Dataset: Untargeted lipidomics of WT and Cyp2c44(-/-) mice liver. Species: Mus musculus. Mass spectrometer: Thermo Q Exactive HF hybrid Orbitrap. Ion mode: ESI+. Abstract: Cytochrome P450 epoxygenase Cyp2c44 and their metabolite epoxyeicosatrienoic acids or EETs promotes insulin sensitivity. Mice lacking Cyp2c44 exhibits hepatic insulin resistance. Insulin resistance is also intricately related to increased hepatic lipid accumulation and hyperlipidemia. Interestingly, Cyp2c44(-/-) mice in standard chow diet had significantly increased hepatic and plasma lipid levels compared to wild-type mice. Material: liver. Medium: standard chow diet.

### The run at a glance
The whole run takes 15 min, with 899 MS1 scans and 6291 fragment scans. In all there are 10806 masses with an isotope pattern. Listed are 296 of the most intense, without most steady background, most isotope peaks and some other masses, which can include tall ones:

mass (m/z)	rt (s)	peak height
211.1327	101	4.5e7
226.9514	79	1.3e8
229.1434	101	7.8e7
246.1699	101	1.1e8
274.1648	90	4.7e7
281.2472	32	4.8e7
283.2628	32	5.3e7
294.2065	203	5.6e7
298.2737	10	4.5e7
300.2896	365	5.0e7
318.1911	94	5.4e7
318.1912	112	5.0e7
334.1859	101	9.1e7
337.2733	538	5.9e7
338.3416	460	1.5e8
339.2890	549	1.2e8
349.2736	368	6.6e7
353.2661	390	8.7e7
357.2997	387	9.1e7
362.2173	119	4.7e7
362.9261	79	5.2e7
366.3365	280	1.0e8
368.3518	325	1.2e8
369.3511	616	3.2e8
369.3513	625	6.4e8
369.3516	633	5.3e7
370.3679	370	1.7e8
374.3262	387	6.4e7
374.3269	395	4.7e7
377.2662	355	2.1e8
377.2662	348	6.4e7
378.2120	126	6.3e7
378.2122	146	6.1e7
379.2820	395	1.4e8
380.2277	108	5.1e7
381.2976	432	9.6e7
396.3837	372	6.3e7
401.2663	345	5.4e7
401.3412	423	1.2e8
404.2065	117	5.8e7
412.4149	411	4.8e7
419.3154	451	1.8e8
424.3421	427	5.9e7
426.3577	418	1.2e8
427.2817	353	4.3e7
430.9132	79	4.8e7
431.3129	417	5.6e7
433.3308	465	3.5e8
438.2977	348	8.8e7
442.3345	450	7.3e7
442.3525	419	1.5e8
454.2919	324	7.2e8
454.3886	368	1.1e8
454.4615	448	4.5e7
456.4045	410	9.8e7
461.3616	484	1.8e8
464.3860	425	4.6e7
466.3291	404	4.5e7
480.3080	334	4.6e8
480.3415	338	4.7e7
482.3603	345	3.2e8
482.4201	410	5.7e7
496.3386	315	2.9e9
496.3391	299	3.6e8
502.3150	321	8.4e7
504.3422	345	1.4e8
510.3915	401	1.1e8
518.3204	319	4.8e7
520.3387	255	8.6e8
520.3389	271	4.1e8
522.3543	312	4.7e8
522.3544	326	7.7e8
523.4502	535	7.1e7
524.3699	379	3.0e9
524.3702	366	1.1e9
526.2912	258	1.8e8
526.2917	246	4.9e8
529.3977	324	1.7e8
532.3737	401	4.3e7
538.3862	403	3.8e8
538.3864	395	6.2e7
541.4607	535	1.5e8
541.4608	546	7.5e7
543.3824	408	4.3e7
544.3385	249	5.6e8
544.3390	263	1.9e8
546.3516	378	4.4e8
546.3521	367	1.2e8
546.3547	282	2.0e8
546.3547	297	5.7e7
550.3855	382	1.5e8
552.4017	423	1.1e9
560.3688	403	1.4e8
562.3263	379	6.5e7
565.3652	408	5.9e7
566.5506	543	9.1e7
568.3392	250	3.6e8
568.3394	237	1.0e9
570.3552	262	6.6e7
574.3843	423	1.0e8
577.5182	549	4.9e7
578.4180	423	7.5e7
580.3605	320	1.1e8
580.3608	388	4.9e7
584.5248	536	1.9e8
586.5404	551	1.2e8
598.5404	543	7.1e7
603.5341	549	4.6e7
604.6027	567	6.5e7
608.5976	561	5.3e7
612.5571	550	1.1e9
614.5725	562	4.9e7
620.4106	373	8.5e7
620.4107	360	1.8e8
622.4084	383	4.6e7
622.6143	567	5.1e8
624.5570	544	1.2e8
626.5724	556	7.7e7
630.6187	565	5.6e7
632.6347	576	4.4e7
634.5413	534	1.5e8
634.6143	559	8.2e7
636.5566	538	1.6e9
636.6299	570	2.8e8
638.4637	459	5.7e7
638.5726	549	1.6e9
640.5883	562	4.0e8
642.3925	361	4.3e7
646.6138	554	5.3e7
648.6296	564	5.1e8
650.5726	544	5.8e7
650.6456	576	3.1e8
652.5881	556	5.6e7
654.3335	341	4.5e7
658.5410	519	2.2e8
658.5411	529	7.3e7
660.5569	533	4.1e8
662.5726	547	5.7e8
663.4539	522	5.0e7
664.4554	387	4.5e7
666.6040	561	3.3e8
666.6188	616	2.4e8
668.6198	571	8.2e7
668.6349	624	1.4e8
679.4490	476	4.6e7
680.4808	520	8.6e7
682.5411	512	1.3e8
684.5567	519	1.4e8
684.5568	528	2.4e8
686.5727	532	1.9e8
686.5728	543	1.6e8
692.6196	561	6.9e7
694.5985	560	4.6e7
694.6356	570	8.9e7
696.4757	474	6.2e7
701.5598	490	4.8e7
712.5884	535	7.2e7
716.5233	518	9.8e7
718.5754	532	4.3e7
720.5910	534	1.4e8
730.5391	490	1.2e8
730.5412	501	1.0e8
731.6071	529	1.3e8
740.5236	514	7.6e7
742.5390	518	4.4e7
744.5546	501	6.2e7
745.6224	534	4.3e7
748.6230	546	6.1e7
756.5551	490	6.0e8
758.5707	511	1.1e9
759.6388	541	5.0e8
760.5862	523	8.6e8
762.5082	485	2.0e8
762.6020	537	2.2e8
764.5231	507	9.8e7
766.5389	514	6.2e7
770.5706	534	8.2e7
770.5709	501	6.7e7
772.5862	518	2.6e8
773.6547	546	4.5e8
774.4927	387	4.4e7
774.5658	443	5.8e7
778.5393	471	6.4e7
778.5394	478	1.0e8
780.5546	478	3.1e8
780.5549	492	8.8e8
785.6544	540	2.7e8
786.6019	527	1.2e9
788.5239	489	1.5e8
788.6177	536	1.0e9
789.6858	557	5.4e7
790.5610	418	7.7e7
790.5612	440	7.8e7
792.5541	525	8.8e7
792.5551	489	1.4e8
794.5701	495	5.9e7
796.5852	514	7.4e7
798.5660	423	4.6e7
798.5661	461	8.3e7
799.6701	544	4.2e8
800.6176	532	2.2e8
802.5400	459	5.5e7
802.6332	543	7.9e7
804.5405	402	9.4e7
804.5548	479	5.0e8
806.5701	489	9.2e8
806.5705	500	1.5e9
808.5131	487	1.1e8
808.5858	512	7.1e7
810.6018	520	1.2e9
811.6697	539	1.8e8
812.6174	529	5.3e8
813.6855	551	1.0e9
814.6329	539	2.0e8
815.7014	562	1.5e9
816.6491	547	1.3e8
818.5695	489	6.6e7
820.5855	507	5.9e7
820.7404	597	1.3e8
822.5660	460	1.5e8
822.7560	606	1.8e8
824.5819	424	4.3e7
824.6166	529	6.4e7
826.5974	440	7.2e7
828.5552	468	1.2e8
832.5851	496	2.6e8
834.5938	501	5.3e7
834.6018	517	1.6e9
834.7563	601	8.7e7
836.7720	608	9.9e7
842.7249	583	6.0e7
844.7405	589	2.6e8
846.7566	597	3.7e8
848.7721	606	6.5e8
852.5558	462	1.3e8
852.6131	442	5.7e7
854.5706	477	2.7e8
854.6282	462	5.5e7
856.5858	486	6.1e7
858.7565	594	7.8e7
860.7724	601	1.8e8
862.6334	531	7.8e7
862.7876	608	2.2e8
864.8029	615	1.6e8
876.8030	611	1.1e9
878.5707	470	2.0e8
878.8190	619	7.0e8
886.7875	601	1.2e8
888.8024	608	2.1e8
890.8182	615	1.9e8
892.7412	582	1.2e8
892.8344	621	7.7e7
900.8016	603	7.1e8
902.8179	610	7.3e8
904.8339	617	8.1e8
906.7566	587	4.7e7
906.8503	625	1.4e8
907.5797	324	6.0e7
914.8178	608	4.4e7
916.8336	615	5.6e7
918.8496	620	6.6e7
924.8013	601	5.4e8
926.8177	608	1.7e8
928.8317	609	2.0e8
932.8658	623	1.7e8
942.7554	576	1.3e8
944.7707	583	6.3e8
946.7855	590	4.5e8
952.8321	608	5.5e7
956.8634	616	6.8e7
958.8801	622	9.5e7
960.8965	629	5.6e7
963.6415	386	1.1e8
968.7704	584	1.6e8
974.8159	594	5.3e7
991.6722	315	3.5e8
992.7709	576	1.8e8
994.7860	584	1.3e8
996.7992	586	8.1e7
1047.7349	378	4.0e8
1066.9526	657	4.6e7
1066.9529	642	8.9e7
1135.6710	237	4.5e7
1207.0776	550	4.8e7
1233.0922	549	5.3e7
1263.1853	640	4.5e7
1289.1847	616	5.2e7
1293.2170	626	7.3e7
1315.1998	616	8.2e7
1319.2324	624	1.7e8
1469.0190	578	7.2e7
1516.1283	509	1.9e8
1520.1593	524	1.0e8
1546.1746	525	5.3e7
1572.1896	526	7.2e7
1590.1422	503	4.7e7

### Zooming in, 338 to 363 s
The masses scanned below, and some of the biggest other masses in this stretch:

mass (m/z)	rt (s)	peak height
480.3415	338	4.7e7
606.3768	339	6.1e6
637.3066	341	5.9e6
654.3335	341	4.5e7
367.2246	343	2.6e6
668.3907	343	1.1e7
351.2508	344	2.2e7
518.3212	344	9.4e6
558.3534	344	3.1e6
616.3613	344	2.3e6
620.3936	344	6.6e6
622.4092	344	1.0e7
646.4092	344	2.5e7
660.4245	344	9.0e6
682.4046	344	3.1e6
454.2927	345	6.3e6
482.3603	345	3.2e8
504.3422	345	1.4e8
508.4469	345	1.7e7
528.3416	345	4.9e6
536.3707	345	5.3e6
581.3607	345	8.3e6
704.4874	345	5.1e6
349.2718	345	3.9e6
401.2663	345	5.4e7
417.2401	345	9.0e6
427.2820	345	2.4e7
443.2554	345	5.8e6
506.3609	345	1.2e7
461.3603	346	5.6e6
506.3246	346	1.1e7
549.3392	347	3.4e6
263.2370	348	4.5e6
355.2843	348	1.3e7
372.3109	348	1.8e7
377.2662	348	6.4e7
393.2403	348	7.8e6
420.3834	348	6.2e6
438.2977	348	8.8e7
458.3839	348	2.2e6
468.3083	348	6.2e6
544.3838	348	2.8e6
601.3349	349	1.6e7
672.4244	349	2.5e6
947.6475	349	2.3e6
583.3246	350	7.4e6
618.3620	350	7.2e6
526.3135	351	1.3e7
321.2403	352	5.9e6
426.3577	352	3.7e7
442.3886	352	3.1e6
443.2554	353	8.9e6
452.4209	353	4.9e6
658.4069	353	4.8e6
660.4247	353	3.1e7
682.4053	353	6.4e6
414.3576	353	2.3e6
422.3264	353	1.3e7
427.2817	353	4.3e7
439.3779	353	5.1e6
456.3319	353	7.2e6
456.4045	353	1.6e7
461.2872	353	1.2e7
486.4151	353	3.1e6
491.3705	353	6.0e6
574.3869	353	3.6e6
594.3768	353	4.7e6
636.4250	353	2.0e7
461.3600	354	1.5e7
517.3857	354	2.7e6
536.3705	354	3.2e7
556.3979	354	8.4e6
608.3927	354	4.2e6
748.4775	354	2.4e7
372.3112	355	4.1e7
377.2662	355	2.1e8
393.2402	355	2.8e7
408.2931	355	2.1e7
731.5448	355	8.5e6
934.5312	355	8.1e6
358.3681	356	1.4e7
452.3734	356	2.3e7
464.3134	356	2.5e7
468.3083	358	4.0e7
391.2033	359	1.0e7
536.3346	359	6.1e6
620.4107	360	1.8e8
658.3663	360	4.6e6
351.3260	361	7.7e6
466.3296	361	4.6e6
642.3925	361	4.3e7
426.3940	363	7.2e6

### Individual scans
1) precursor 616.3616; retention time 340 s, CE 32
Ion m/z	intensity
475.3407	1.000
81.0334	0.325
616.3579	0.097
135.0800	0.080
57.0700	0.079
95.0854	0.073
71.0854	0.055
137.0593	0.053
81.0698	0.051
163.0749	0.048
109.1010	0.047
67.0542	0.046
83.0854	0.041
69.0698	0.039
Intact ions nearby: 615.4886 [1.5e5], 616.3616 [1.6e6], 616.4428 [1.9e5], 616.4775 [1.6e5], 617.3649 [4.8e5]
The ion is C31H55NO9P+. Confidence 0.91. Class: Glycerophospholipids.
Peak formulas, by exact mass:
57.0700 C4H9+
67.0542 C5H7+
71.0854 C5H11+
81.0334 C5H5O+
81.0698 C6H9+
83.0854 C6H11+
95.0854 C7H11+
109.1010 C8H13+
135.0800 C9H11O+
137.0593 C8H9O2+
163.0749 C10H11O2+
475.3407 C29H47O5+
616.3579 C31H55NO9P+ precursor

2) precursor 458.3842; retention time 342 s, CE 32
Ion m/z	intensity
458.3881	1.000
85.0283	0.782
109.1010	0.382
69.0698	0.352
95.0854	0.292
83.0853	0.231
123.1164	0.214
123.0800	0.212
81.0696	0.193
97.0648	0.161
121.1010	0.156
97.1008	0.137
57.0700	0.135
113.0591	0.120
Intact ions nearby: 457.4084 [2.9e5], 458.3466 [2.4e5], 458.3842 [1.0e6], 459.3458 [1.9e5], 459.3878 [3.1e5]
Lipid: CAR 19:0;O (C26H51NO5, [M+H]+).
Peak formulas, by exact mass:
57.0700 C4H9+
69.0698 C5H9+
81.0696 C6H9+
83.0853 C6H11+
85.0283 C4H5O2+
95.0854 C7H11+
97.0648 C6H9O+
97.1008 C7H13+
109.1010 C8H13+
113.0591 C6H9O2+
458.3881 C26H52NO5+ precursor

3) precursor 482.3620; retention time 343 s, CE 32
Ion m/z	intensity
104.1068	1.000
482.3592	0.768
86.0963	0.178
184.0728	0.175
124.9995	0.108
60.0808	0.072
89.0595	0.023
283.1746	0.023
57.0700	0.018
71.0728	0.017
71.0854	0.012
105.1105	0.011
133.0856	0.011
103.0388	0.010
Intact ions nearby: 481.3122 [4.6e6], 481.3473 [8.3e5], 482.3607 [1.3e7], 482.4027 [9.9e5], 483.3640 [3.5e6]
LPC O-16:0, C24H52NO6P, [M+H]+ (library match). Branching and the place of the chain on the backbone are not determined.
Peak formulas, by exact mass:
57.0700 C4H9+
60.0808 C3H10N+
71.0854 C5H11+
86.0963 C5H12N+
104.1068 C5H14NO+
124.9995 C2H6O4P+
184.0728 C5H15NO4P+
482.3592 C24H53NO6P+ precursor

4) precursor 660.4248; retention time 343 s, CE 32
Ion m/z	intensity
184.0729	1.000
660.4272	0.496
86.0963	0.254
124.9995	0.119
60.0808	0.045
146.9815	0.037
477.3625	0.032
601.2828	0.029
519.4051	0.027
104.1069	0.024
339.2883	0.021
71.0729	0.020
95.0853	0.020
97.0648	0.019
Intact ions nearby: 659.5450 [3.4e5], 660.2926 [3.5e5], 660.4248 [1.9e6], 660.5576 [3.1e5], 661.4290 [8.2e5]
A weak lead: PC 26:2;O2, C34H64NO10P, [M+H-H2O]+. Confidence 0.51.
Peak formulas, by exact mass:
60.0808 C3H10N+
86.0963 C5H12N+
124.9995 C2H6O4P+
184.0729 C5H15NO4P+
660.4272 C34H63NO9P+ precursor

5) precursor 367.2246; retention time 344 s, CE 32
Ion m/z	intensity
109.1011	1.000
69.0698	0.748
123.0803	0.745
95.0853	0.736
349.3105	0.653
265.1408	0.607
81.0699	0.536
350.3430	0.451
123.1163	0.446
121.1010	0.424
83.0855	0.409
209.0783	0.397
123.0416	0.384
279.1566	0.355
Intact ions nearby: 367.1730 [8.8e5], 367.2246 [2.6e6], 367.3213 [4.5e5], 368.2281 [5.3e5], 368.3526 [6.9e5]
By mass alone: 109.1011 C8H13+, 95.0853 C7H11+, 83.0855 C6H11+, 81.0699 C6H9+, 69.0698 C5H9+. The spectrum may be mixed.

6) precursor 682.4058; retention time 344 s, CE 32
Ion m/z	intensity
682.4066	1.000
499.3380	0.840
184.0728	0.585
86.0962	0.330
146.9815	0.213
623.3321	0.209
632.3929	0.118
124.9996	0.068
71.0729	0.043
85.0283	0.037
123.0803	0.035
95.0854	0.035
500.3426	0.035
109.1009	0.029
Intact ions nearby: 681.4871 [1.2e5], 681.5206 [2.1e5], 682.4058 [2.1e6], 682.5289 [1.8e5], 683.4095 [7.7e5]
Ion C34H62NNaO9P+, likely [M+Na]+ of C34H62NO9P; structure open. Confidence 0.89.
Peak formulas, by exact mass:
85.0283 C4H5O2+
86.0962 C5H12N+
95.0854 C7H11+
146.9815 C2H5NaO4P+
623.3321 C31H53NaO9P+
682.4066 C34H62NNaO9P+ precursor

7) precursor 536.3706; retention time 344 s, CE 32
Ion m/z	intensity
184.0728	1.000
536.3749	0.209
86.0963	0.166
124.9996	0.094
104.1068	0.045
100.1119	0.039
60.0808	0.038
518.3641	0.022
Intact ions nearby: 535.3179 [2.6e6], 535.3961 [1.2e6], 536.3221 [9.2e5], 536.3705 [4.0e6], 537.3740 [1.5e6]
[M+H]+ of LPC 19:1, C27H54NO7P (rule-based lipid annotation).
Peak formulas, by exact mass:
86.0963 C5H12N+
104.1068 C5H14NO+
124.9996 C2H6O4P+
184.0728 C5H15NO4P+
536.3749 C27H55NO7P+ precursor

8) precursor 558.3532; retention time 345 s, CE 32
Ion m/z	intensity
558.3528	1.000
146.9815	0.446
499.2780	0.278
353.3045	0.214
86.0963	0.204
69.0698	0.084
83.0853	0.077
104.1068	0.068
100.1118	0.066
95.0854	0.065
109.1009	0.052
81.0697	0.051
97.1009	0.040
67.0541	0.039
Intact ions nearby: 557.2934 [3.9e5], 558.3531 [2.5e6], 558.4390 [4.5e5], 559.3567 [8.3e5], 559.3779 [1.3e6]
Elutes with scan 7, and together they fit one molecule, C27H54NO7P, as [M+H]+ there and [M+Na]+ here. So this ion is probably C27H54NNaO7P+.
Peak formulas, by exact mass:
67.0541 C5H7+
69.0698 C5H9+
81.0697 C6H9+
83.0853 C6H11+
86.0963 C5H12N+
95.0854 C7H11+
97.1009 C7H13+
100.1118 C6H14N+
104.1068 C5H14NO+
109.1009 C8H13+
146.9815 C2H5NaO4P+
353.3045 C22H41O3+
499.2780 C24H45NaO7P+
558.3528 C27H54NNaO7P+ precursor

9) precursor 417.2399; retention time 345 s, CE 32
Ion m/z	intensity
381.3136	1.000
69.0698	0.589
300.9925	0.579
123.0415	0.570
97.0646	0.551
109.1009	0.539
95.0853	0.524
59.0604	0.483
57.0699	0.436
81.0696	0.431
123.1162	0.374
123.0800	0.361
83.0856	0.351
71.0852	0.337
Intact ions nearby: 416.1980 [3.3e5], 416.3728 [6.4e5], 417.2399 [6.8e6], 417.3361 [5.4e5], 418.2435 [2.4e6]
By mass alone: 109.1009 C8H13+, 95.0853 C7H11+, 83.0856 C6H11+, 81.0696 C6H9+, 71.0852 C5H11+, 69.0698 C5H9+, 59.0604 C2H7N2+, 57.0699 C4H9+.

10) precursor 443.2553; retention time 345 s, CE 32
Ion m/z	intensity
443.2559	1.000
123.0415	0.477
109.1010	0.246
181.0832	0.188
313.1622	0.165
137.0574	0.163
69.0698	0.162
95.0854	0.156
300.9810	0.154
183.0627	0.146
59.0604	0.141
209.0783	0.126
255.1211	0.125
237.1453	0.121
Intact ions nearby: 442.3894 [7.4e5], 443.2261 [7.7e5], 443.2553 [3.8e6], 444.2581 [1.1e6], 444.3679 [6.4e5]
Best ion formula, uncertain: C21H41NaO6P+. This ion alone may not settle the call. Confidence 0.90.
Peak formulas, by exact mass:
69.0698 C5H9+
95.0854 C7H11+
109.1010 C8H13+
123.0415 C5H8NaO2+
137.0574 C6H10NaO2+
181.0832 C8H14NaO3+
237.1453 C12H22NaO3+
443.2559 C21H41NaO6P+ precursor

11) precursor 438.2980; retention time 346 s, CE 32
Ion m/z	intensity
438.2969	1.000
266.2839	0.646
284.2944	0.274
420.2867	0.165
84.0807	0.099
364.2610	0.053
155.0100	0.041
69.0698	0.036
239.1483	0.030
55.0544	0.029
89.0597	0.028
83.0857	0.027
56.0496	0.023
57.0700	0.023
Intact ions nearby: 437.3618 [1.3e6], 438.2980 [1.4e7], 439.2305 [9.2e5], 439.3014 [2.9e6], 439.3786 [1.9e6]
[M+H]+ of LPE O-16:1, C21H44NO6P; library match, given at the level the spectrum supports.
Peak formulas, by exact mass:
83.0857 C6H11+
84.0807 C5H10N+
155.0100 C3H8O5P+
266.2839 C18H36N+
284.2944 C18H38NO+
364.2610 C18H39NO4P+
420.2867 C21H43NO5P+
438.2969 C21H45NO6P+ precursor

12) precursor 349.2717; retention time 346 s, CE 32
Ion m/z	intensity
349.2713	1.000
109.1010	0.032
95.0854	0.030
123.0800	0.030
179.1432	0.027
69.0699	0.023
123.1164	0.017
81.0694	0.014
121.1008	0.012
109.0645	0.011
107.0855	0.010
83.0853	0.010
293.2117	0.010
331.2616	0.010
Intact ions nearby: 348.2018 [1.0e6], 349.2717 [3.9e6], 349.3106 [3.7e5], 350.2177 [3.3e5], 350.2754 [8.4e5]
Formula candidates: C22H37O3+, score 0.82. Assuming C22H37O3+: assigned ions: 331.2616 C22H35O2+, 293.2117 C18H29O3+, 179.1432 C12H19O+, 109.1010 C8H13+, 109.0645 C7H9O+, 107.0855 C8H11+, 95.0854 C7H11+, 83.0853 C6H11+, 81.0694 C6H9+, 69.0699 C5H9+. Mass differences fit H2O to 331.2616.

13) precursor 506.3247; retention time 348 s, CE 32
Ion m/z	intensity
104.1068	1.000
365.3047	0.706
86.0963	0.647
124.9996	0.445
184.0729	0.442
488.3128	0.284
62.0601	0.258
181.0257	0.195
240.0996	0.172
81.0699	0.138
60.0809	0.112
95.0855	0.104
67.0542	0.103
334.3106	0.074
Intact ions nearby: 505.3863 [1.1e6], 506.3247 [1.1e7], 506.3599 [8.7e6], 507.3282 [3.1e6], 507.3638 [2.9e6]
The ion is C25H49NO7P+. Confidence 1.00. Class: Glycerophospholipids.
Peak formulas, by exact mass:
60.0809 C3H10N+
62.0601 C2H8NO+
67.0542 C5H7+
81.0699 C6H9+
86.0963 C5H12N+
95.0855 C7H11+
104.1068 C5H14NO+
124.9996 C2H6O4P+
181.0257 C5H10O5P+
184.0729 C5H15NO4P+
240.0996 C8H19NO5P+
334.3106 C22H40NO+
365.3047 C23H41O3+
488.3128 C25H47NO6P+

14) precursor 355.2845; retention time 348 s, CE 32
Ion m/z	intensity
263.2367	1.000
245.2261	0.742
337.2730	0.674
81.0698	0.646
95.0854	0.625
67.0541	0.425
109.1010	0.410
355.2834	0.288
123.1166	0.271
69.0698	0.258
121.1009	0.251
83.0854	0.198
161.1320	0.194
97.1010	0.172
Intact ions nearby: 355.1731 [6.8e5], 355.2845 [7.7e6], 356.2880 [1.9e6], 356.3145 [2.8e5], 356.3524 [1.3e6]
C21H38O4, seen as [M+H]+: MG 18:2.
Peak formulas, by exact mass:
81.0698 C6H9+
83.0854 C6H11+
95.0854 C7H11+
97.1010 C7H13+
109.1010 C8H13+
161.1320 C12H17+
245.2261 C18H29+
263.2367 C18H31O+
337.2730 C21H37O3+
355.2834 C21H39O4+ precursor

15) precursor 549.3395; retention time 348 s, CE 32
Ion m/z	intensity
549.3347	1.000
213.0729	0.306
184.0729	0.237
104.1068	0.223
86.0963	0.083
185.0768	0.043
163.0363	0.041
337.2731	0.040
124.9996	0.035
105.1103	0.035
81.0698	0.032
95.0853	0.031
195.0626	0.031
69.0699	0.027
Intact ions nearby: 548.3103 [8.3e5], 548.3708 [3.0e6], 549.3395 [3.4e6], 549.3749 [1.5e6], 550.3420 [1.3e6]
By mass alone: 104.1068 C5H14NO+, 95.0853 C7H11+, 86.0963 C5H12N+, 81.0698 C6H9+, 69.0699 C5H9+.

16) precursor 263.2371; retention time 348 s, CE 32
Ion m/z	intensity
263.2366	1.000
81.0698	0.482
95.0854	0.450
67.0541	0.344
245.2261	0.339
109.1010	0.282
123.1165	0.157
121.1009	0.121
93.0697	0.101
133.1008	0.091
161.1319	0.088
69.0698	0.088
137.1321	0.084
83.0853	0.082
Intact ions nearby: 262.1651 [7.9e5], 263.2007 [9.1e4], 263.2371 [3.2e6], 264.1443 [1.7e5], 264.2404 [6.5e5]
Appears at about the same time as scan 14, whose fragments include this mass, so it may be a piece broken off in the ion source. From this scan alone: The ion is C18H31O+. Confidence 1.00. Class: Fatty Acyls. Possibly formed in the source.
Peak formulas, by exact mass:
67.0541 C5H7+
69.0698 C5H9+
81.0698 C6H9+
83.0853 C6H11+
93.0697 C7H9+
95.0854 C7H11+
109.1010 C8H13+
133.1008 C10H13+
137.1321 C10H17+
161.1319 C12H17+
245.2261 C18H29+
263.2366 C18H31O+ precursor

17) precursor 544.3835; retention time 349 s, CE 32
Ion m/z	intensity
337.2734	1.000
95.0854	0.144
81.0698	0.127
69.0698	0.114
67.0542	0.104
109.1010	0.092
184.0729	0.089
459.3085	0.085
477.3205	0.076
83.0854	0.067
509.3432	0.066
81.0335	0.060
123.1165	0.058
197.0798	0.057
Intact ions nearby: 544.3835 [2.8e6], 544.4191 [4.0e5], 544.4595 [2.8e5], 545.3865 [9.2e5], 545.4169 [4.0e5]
Best ion formula, uncertain: C29H54NO8+. Confidence 0.69.
Peak formulas, by exact mass:
67.0542 C5H7+
69.0698 C5H9+
81.0335 C5H5O+
81.0698 C6H9+
83.0854 C6H11+
95.0854 C7H11+
109.1010 C8H13+
197.0798 C10H13O4+
337.2734 C21H37O3+
459.3085 C28H43O5+
477.3205 C28H45O6+
509.3432 C29H49O7+

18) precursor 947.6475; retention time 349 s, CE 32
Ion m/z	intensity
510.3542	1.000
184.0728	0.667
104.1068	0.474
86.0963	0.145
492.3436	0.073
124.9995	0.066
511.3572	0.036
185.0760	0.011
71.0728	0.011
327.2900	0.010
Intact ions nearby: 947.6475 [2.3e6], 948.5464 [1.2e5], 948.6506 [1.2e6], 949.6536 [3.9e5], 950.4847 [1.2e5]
Best ion formula, uncertain: C53H92N2O10P+.
Peak formulas, by exact mass:
86.0963 C5H12N+
104.1068 C5H14NO+
124.9995 C2H6O4P+
184.0728 C5H15NO4P+

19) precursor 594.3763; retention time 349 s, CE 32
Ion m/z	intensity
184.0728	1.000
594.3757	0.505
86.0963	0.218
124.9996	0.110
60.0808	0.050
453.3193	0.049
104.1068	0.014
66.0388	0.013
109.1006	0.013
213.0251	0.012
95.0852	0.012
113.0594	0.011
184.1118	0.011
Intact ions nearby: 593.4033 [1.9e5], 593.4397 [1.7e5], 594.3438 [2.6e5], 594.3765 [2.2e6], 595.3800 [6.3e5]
Likely the lipid PC 21:1;O (C29H57NO9P, [M]+). Confidence 0.84.
Peak formulas, by exact mass:
60.0808 C3H10N+
86.0963 C5H12N+
124.9996 C2H6O4P+
184.0728 C5H15NO4P+
453.3193 C26H45O6+
594.3757 C29H57NO9P+ precursor

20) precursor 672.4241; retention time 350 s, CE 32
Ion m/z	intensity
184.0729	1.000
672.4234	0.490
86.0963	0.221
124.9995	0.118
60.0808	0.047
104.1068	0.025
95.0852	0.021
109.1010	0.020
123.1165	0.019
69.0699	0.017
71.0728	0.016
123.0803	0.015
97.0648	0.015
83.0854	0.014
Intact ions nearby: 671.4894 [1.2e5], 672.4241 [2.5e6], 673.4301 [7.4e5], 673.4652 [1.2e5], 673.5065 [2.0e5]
The ion is C35H63NO9P+. Confidence 0.96. Class: Glycerophospholipids.
Peak formulas, by exact mass:
60.0808 C3H10N+
86.0963 C5H12N+
124.9995 C2H6O4P+
184.0729 C5H15NO4P+
672.4234 C35H63NO9P+ precursor

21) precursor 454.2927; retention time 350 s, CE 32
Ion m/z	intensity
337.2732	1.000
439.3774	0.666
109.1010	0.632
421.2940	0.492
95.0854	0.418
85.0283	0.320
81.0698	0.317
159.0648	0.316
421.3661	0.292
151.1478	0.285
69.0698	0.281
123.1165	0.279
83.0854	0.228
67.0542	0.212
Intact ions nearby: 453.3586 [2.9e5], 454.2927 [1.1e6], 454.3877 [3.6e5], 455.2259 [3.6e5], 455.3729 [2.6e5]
A weak lead: LPE 16:0, C21H44NO7P, [M+H]+. A better scan would help confirm this. Confidence 0.70.
Peak formulas, by exact mass:
67.0542 C5H7+
69.0698 C5H9+
81.0698 C6H9+
83.0854 C6H11+
85.0283 C4H5O2+
95.0854 C7H11+
109.1010 C8H13+
151.1478 C11H19+
159.0648 C7H11O4+

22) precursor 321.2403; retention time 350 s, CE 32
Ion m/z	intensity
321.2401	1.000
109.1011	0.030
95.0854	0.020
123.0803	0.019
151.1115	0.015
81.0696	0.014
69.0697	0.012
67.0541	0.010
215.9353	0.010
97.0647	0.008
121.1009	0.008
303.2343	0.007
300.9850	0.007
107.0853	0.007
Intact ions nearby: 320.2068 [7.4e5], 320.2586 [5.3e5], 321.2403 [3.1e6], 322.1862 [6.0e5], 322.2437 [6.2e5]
The ion is C20H33O3+. Confidence 1.00.
Peak formulas, by exact mass:
67.0541 C5H7+
69.0697 C5H9+
81.0696 C6H9+
95.0854 C7H11+
97.0647 C6H9O+
107.0853 C8H11+
109.1011 C8H13+
151.1115 C10H15O+
321.2401 C20H33O3+ precursor

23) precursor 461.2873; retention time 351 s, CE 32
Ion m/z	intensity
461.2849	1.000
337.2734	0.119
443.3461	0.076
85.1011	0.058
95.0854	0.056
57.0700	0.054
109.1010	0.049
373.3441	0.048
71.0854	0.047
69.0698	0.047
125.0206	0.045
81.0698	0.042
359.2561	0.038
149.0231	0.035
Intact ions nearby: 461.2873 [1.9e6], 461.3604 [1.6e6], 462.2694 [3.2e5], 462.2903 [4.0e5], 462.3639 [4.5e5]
By mass alone: 109.1010 C8H13+, 95.0854 C7H11+, 85.1011 C6H13+, 81.0698 C6H9+, 71.0854 C5H11+, 69.0698 C5H9+, 57.0700 C4H9+.

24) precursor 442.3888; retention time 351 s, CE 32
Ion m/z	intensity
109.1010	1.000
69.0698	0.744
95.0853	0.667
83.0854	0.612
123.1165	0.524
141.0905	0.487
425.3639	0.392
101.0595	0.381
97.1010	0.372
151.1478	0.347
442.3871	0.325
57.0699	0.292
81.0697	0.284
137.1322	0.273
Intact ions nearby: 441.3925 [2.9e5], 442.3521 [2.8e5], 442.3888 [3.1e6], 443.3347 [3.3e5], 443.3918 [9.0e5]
The ion is C26H52NO4+. Confidence 0.99.
Peak formulas, by exact mass:
57.0699 C4H9+
69.0698 C5H9+
81.0697 C6H9+
83.0854 C6H11+
95.0853 C7H11+
97.1010 C7H13+
101.0595 C5H9O2+
109.1010 C8H13+
137.1322 C10H17+
141.0905 C8H13O2+
151.1478 C11H19+
425.3639 C26H49O4+
442.3871 C26H52NO4+ precursor

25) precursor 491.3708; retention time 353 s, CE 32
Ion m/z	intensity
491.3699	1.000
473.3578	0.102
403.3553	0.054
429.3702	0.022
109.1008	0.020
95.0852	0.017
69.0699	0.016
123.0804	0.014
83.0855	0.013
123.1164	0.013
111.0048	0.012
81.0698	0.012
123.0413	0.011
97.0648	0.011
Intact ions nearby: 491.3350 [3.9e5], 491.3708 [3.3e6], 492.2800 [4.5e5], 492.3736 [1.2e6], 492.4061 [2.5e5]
Ion C28H52NaO5+, likely [M+Na]+ of C28H52O5; structure open. This ion alone may not settle the call. Confidence 0.90.
Peak formulas, by exact mass:
69.0699 C5H9+
81.0698 C6H9+
83.0855 C6H11+
95.0852 C7H11+
97.0648 C6H9O+
109.1008 C8H13+
111.0048 C3H4NaO3+
123.0413 C5H8NaO2+
429.3702 C27H50NaO2+
473.3578 C28H50NaO4+
491.3699 C28H52NaO5+ precursor

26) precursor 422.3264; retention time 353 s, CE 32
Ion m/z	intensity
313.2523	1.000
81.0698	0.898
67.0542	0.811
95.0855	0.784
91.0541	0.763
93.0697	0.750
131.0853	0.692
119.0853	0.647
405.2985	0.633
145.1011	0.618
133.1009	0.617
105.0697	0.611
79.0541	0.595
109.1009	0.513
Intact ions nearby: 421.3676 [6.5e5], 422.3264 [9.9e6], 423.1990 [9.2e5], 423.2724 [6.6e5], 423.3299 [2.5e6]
The ion is C25H44NO4+. Confidence 1.00.
Peak formulas, by exact mass:
67.0542 C5H7+
79.0541 C6H7+
81.0698 C6H9+
91.0541 C7H7+
93.0697 C7H9+
95.0855 C7H11+
105.0697 C8H9+
109.1009 C8H13+
119.0853 C9H11+
131.0853 C10H11+
133.1009 C10H13+
145.1011 C11H13+
313.2523 C22H33O+
405.2985 C25H41O4+

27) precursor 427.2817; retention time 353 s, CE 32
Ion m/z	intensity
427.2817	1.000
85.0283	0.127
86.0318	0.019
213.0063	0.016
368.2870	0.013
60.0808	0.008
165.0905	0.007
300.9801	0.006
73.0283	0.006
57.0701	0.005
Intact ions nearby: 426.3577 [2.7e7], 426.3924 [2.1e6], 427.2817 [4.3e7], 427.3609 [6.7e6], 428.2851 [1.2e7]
Comes out with scan 26, and together they fit one molecule, C25H40O4, as [M+NH4]+ there and [M+Na]+ here. The ion is then C25H40NaO4+.
Peak formulas, by exact mass:
57.0701 C4H9+
73.0283 C3H5O2+
85.0283 C4H5O2+
165.0905 C10H13O2+
427.2817 C25H40NaO4+ precursor

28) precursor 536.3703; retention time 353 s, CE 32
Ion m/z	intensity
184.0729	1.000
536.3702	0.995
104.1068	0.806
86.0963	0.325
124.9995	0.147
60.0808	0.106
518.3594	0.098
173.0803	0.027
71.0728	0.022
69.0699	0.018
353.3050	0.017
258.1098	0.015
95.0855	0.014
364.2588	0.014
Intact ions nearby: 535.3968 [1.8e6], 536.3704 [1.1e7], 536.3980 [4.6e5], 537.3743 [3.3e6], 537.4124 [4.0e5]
LPC 19:1, C27H54NO7P, [M+H]+; lysophosphatidylcholine by its class-specific fragments.
Peak formulas, by exact mass:
60.0808 C3H10N+
86.0963 C5H12N+
104.1068 C5H14NO+
124.9995 C2H6O4P+
184.0729 C5H15NO4P+
518.3594 C27H53NO6P+
536.3702 C27H55NO7P+ precursor

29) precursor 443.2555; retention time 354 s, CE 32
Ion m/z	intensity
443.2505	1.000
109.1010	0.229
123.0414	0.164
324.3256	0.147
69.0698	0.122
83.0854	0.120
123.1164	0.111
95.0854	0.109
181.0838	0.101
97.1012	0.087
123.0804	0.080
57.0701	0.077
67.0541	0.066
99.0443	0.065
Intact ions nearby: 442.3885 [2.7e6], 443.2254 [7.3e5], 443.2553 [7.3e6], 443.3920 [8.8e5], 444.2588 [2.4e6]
Appears at about the same time as scan 27, and together they fit one molecule, C25H40O4, as [M+Na]+ there and [M+K]+ here. Going by this scan only: By mass alone: 109.1010 C8H13+, 99.0443 C5H7O2+, 97.1012 C7H13+, 95.0854 C7H11+, 83.0854 C6H11+, 69.0698 C5H9+, 67.0541 C5H7+, 57.0701 C4H9+.

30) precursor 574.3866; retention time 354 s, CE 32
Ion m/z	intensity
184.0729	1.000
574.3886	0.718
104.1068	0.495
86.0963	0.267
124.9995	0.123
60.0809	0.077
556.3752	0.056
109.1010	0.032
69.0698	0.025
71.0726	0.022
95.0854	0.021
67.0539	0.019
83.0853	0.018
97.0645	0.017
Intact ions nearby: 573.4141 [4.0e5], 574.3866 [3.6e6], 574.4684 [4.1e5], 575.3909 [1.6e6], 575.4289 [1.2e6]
Level 3: LPC 22:3 | C30H56NO7P | [M+H]+.
Peak formulas, by exact mass:
60.0809 C3H10N+
86.0963 C5H12N+
104.1068 C5H14NO+
124.9995 C2H6O4P+
184.0729 C5H15NO4P+
556.3752 C30H55NO6P+
574.3886 C30H57NO7P+ precursor

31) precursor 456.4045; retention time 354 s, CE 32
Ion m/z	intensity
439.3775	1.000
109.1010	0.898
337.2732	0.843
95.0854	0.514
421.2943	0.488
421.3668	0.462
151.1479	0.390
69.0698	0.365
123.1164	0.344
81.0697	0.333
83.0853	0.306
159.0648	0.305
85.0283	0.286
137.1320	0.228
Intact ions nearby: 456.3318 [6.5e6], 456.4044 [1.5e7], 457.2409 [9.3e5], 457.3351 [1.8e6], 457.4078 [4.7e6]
The ion is C27H54NO4+. Confidence 0.99.
Peak formulas, by exact mass:
69.0698 C5H9+
81.0697 C6H9+
83.0853 C6H11+
85.0283 C4H5O2+
95.0854 C7H11+
109.1010 C8H13+
137.1320 C10H17+
151.1479 C11H19+
159.0648 C7H11O4+
421.3668 C27H49O3+
439.3775 C27H51O4+

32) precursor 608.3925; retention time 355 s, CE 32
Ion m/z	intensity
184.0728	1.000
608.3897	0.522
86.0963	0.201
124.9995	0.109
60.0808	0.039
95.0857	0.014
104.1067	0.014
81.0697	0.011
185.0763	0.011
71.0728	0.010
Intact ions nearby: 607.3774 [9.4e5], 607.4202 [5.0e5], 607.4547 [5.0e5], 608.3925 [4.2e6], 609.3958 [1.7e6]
A weak lead: PC 22:1;O, C30H58NO9P, [M+H]+. Confidence 0.68.
Peak formulas, by exact mass:
86.0963 C5H12N+
124.9995 C2H6O4P+
184.0728 C5H15NO4P+
608.3897 C30H59NO9P+ precursor

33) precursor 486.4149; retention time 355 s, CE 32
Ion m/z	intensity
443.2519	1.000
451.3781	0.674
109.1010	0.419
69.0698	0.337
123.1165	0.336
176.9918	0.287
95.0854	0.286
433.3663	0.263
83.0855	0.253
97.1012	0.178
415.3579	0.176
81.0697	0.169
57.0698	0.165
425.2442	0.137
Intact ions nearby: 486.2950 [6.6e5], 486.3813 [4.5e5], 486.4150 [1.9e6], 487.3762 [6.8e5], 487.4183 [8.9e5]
Elutes with scan 25, and the two masses fit one molecule, C28H52O5, as [M+Na]+ there and [M+NH4]+ here. So this ion is probably C28H56NO5+.
Peak formulas, by exact mass:
57.0698 C4H9+
69.0698 C5H9+
81.0697 C6H9+
83.0855 C6H11+
95.0854 C7H11+
97.1012 C7H13+
109.1010 C8H13+
415.3579 C28H47O2+
433.3663 C28H49O3+
451.3781 C28H51O4+

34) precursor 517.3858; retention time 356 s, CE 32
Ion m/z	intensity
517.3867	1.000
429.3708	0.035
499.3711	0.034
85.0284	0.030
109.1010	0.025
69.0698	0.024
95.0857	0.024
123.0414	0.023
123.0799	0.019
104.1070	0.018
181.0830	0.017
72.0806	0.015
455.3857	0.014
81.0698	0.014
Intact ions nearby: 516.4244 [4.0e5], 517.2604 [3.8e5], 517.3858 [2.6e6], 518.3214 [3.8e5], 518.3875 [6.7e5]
By mass alone: 109.1010 C8H13+, 104.1070 C5H14NO+, 95.0857 C7H11+, 85.0284 C4H5O2+, 81.0698 C6H9+, 72.0806 C4H10N+, 69.0698 C5H9+.

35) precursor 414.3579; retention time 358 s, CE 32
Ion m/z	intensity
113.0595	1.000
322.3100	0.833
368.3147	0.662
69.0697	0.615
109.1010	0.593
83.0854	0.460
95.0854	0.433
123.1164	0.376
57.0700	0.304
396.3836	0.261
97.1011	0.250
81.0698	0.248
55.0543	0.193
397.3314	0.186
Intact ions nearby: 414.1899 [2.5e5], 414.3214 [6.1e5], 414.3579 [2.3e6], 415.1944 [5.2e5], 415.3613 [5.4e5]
The ion is C24H48NO4+. Confidence 0.99.
Peak formulas, by exact mass:
55.0543 C4H7+
57.0700 C4H9+
69.0697 C5H9+
81.0698 C6H9+
83.0854 C6H11+
95.0854 C7H11+
97.1011 C7H13+
109.1010 C8H13+
113.0595 C6H9O2+
322.3100 C21H40NO+
368.3147 C22H42NO3+
397.3314 C24H45O4+

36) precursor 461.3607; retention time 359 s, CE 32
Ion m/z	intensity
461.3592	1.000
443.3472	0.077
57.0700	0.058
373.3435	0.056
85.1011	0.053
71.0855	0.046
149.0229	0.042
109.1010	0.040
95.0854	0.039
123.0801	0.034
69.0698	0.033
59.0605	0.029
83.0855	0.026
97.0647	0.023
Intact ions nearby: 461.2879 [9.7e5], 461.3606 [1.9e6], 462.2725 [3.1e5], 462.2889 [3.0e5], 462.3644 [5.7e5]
Comes out with scan 31, and together they fit one molecule, C27H50O4, as [M+NH4]+ there and [M+Na]+ here. So this ion is probably C27H50NaO4+.
Peak formulas, by exact mass:
57.0700 C4H9+
69.0698 C5H9+
71.0855 C5H11+
83.0855 C6H11+
85.1011 C6H13+
95.0854 C7H11+
97.0647 C6H9O+
109.1010 C8H13+
443.3472 C27H48NaO3+
461.3592 C27H50NaO4+ precursor

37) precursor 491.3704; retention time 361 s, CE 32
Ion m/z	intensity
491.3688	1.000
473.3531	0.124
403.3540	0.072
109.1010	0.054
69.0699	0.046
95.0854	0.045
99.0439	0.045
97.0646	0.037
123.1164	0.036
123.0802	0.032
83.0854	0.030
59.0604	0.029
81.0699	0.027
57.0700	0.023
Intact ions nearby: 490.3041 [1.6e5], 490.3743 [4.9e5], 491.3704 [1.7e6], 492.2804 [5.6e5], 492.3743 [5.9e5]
Ion C28H52NaO5+, likely [M+Na]+ of C28H52O5; structure open. This ion alone may not settle the call. Confidence 0.80.
Peak formulas, by exact mass:
57.0700 C4H9+
69.0699 C5H9+
81.0699 C6H9+
83.0854 C6H11+
95.0854 C7H11+
97.0646 C6H9O+
99.0439 C5H7O2+
109.1010 C8H13+
491.3688 C28H52NaO5+ precursor

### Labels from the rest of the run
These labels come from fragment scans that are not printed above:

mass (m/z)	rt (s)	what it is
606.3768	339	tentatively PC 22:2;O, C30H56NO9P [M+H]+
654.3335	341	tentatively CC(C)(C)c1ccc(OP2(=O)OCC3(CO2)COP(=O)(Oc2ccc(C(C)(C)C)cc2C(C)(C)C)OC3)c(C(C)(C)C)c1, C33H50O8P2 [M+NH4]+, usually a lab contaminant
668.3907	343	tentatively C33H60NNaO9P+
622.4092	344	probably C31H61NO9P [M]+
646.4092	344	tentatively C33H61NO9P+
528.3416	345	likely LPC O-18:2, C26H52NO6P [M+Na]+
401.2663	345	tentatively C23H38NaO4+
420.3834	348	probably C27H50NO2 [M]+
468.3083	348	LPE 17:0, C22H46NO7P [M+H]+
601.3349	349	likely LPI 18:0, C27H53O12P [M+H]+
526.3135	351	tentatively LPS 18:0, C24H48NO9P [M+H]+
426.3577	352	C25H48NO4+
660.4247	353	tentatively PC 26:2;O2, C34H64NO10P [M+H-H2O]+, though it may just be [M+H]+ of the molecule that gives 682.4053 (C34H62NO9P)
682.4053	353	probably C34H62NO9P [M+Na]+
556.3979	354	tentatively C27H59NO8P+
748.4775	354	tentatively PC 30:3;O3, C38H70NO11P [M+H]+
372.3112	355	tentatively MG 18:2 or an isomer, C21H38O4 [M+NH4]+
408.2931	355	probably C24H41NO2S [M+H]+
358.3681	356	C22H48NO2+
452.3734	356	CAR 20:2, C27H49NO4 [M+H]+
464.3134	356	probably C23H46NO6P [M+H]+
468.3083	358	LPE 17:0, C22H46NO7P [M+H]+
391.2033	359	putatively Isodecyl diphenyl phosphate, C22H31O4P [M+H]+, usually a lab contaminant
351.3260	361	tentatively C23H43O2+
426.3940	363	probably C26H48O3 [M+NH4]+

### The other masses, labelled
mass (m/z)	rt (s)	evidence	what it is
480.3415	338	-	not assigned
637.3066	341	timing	probably [M+H]+ of the molecule that gives 654.3335 (C33H50O8P2), usually a lab contaminant
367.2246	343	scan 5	not assigned
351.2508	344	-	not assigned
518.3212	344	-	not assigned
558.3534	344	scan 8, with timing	probably [M+Na]+ of the molecule that gives 536.3707 (LPC 19:1)
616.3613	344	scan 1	C31H55NO9P+
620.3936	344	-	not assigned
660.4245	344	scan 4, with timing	tentatively PC 26:2;O2, C34H64NO10P [M+H-H2O]+, though it may just be [M+H]+ of the molecule that gives 682.4046 (C34H62NO9P)
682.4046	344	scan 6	probably C34H62NO9P [M+Na]+
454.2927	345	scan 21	tentatively LPE 16:0, C21H44NO7P [M+H]+
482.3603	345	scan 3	putatively LPC O-16:0, C24H52NO6P [M+H]+
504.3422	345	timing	probably [M+Na]+ of the molecule that gives 482.3603 (putatively LPC O-16:0)
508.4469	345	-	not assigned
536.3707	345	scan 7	LPC 19:1, C27H54NO7P [M+H]+
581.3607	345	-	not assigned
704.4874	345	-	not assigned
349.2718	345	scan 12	not assigned
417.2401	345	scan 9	not assigned
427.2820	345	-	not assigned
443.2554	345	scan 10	tentatively C21H41NaO6P+
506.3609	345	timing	probably [M+H]+ of the molecule that gives 528.3416 (likely LPC O-18:2)
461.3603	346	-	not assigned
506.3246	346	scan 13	C25H49NO7P+
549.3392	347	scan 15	not assigned
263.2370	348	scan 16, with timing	C18H31O+, probably an in-source fragment of the molecule that gives 355.2843 (putatively MG 18:2)
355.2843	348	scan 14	putatively MG 18:2, C21H38O4 [M+H]+
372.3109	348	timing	probably [M+NH4]+ of the molecule that gives 355.2843 (putatively MG 18:2)
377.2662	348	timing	probably [M+Na]+ of the molecule that gives 355.2843 (putatively MG 18:2)
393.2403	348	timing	probably [M+K]+ of the molecule that gives 355.2843 (putatively MG 18:2)
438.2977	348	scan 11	putatively LPE O-16:1, C21H44NO6P [M+H]+
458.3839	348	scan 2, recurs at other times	CAR 19:0;O, C26H51NO5 [M+H]+ (perhaps background, or a peak's tail)
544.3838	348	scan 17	tentatively C29H54NO8+
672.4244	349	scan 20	C35H63NO9P+
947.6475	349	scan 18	tentatively C53H92N2O10P+
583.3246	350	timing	probably [M+H-H2O]+ of the molecule that gives 601.3349 (likely LPI 18:0)
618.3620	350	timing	probably [M+NH4]+ of the molecule that gives 601.3349 (likely LPI 18:0)
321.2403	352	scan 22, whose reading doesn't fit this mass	not assigned
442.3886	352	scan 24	C26H52NO4+
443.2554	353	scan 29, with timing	probably [M+K]+ of the molecule that gives 427.2817 (C25H40O4)
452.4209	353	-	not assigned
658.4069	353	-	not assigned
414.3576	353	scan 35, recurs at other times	C24H48NO4+ (perhaps background, or a peak's tail)
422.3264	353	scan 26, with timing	probably [M+NH4]+ of the molecule that gives 427.2817 (C25H40O4)
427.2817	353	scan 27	probably C25H40O4 [M+Na]+
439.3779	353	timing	probably [M+H]+ of the molecule that gives 456.4045 (C27H50O4)
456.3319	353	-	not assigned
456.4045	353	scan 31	C27H54NO4+, which with 439.3779 and 461.3600 fits [M+NH4]+ of C27H50O4
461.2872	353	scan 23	not assigned
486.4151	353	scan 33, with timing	probably [M+NH4]+ of the molecule that gives 491.3705 (C28H52O5)
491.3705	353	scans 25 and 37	probably C28H52O5 [M+Na]+
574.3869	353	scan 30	LPC 22:3, C30H56NO7P [M+H]+
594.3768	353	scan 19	likely PC 21:1;O, C29H57NO9P [M]+
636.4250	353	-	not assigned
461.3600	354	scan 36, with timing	probably [M+Na]+ of the molecule that gives 456.4045 (C27H50O4)
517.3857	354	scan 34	not assigned
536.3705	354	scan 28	LPC 19:1, C27H54NO7P [M+H]+
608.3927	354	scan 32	tentatively PC 22:1;O, C30H58NO9P [M+H]+
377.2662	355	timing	probably [M+Na]+ of the molecule that gives 372.3112 (tentatively MG 18:2 or an isomer)
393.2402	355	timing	probably [M+K]+ of the molecule that gives 372.3112 (tentatively MG 18:2 or an isomer)
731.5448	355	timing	probably [2M+Na]+ of the molecule that gives 372.3112 (tentatively MG 18:2 or an isomer)
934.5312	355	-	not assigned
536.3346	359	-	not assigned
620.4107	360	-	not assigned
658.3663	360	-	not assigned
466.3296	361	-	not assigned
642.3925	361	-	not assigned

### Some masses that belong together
- At 341 s, 2 masses probably come from one molecule, tentatively CC(C)(C)c1ccc(OP2(=O)OCC3(CO2)COP(=O)(Oc2ccc(C(C)(C)C)cc2C(C)(C)C)OC3)c(C(C)(C)C)c1 (C33H50O8P2), usually a lab contaminant: 654.3335 [M+NH4]+ and 637.3066 [M+H]+.
- At 345 s, 2 masses probably come from one molecule, putatively LPC O-16:0 (C24H52NO6P): 482.3603 [M+H]+ and 504.3422 [M+Na]+.
- At 345 s, 2 masses probably come from one molecule, LPC 19:1 (C27H54NO7P): 536.3707 [M+H]+ and 558.3534 [M+Na]+.
- At 345 s, 2 masses probably come from one molecule, likely LPC O-18:2 (C26H52NO6P): 528.3416 [M+Na]+ and 506.3609 [M+H]+.
- At 348 s, 5 masses probably come from one molecule, putatively MG 18:2 (C21H38O4): 355.2843 [M+H]+, 377.2662 [M+Na]+, 372.3109 [M+NH4]+, 393.2403 [M+K]+ and 263.2370 fragment.
- At 349 s, 3 masses probably come from one molecule, likely LPI 18:0 (C27H53O12P): 601.3349 [M+H]+, 618.3620 [M+NH4]+ and 583.3246 [M+H-H2O]+.
- At 353 s, 3 masses probably come from one molecule, C25H40O4: 427.2817 [M+Na]+, 422.3264 [M+NH4]+ and 443.2554 [M+K]+.
- At 353 s, 2 masses probably come from one molecule, C28H52O5: 491.3705 [M+Na]+ and 486.4151 [M+NH4]+.
- At 353 s, 3 masses probably come from one molecule, C27H50O4: 456.4045 [M+NH4]+, 439.3779 [M+H]+ and 461.3600 [M+Na]+.
- At 355 s, 4 masses probably come from one molecule, tentatively MG 18:2 or an isomer (C21H38O4): 372.3112 [M+NH4]+, 377.2662 [M+Na]+, 393.2402 [M+K]+ and 731.5448 [2M+Na]+.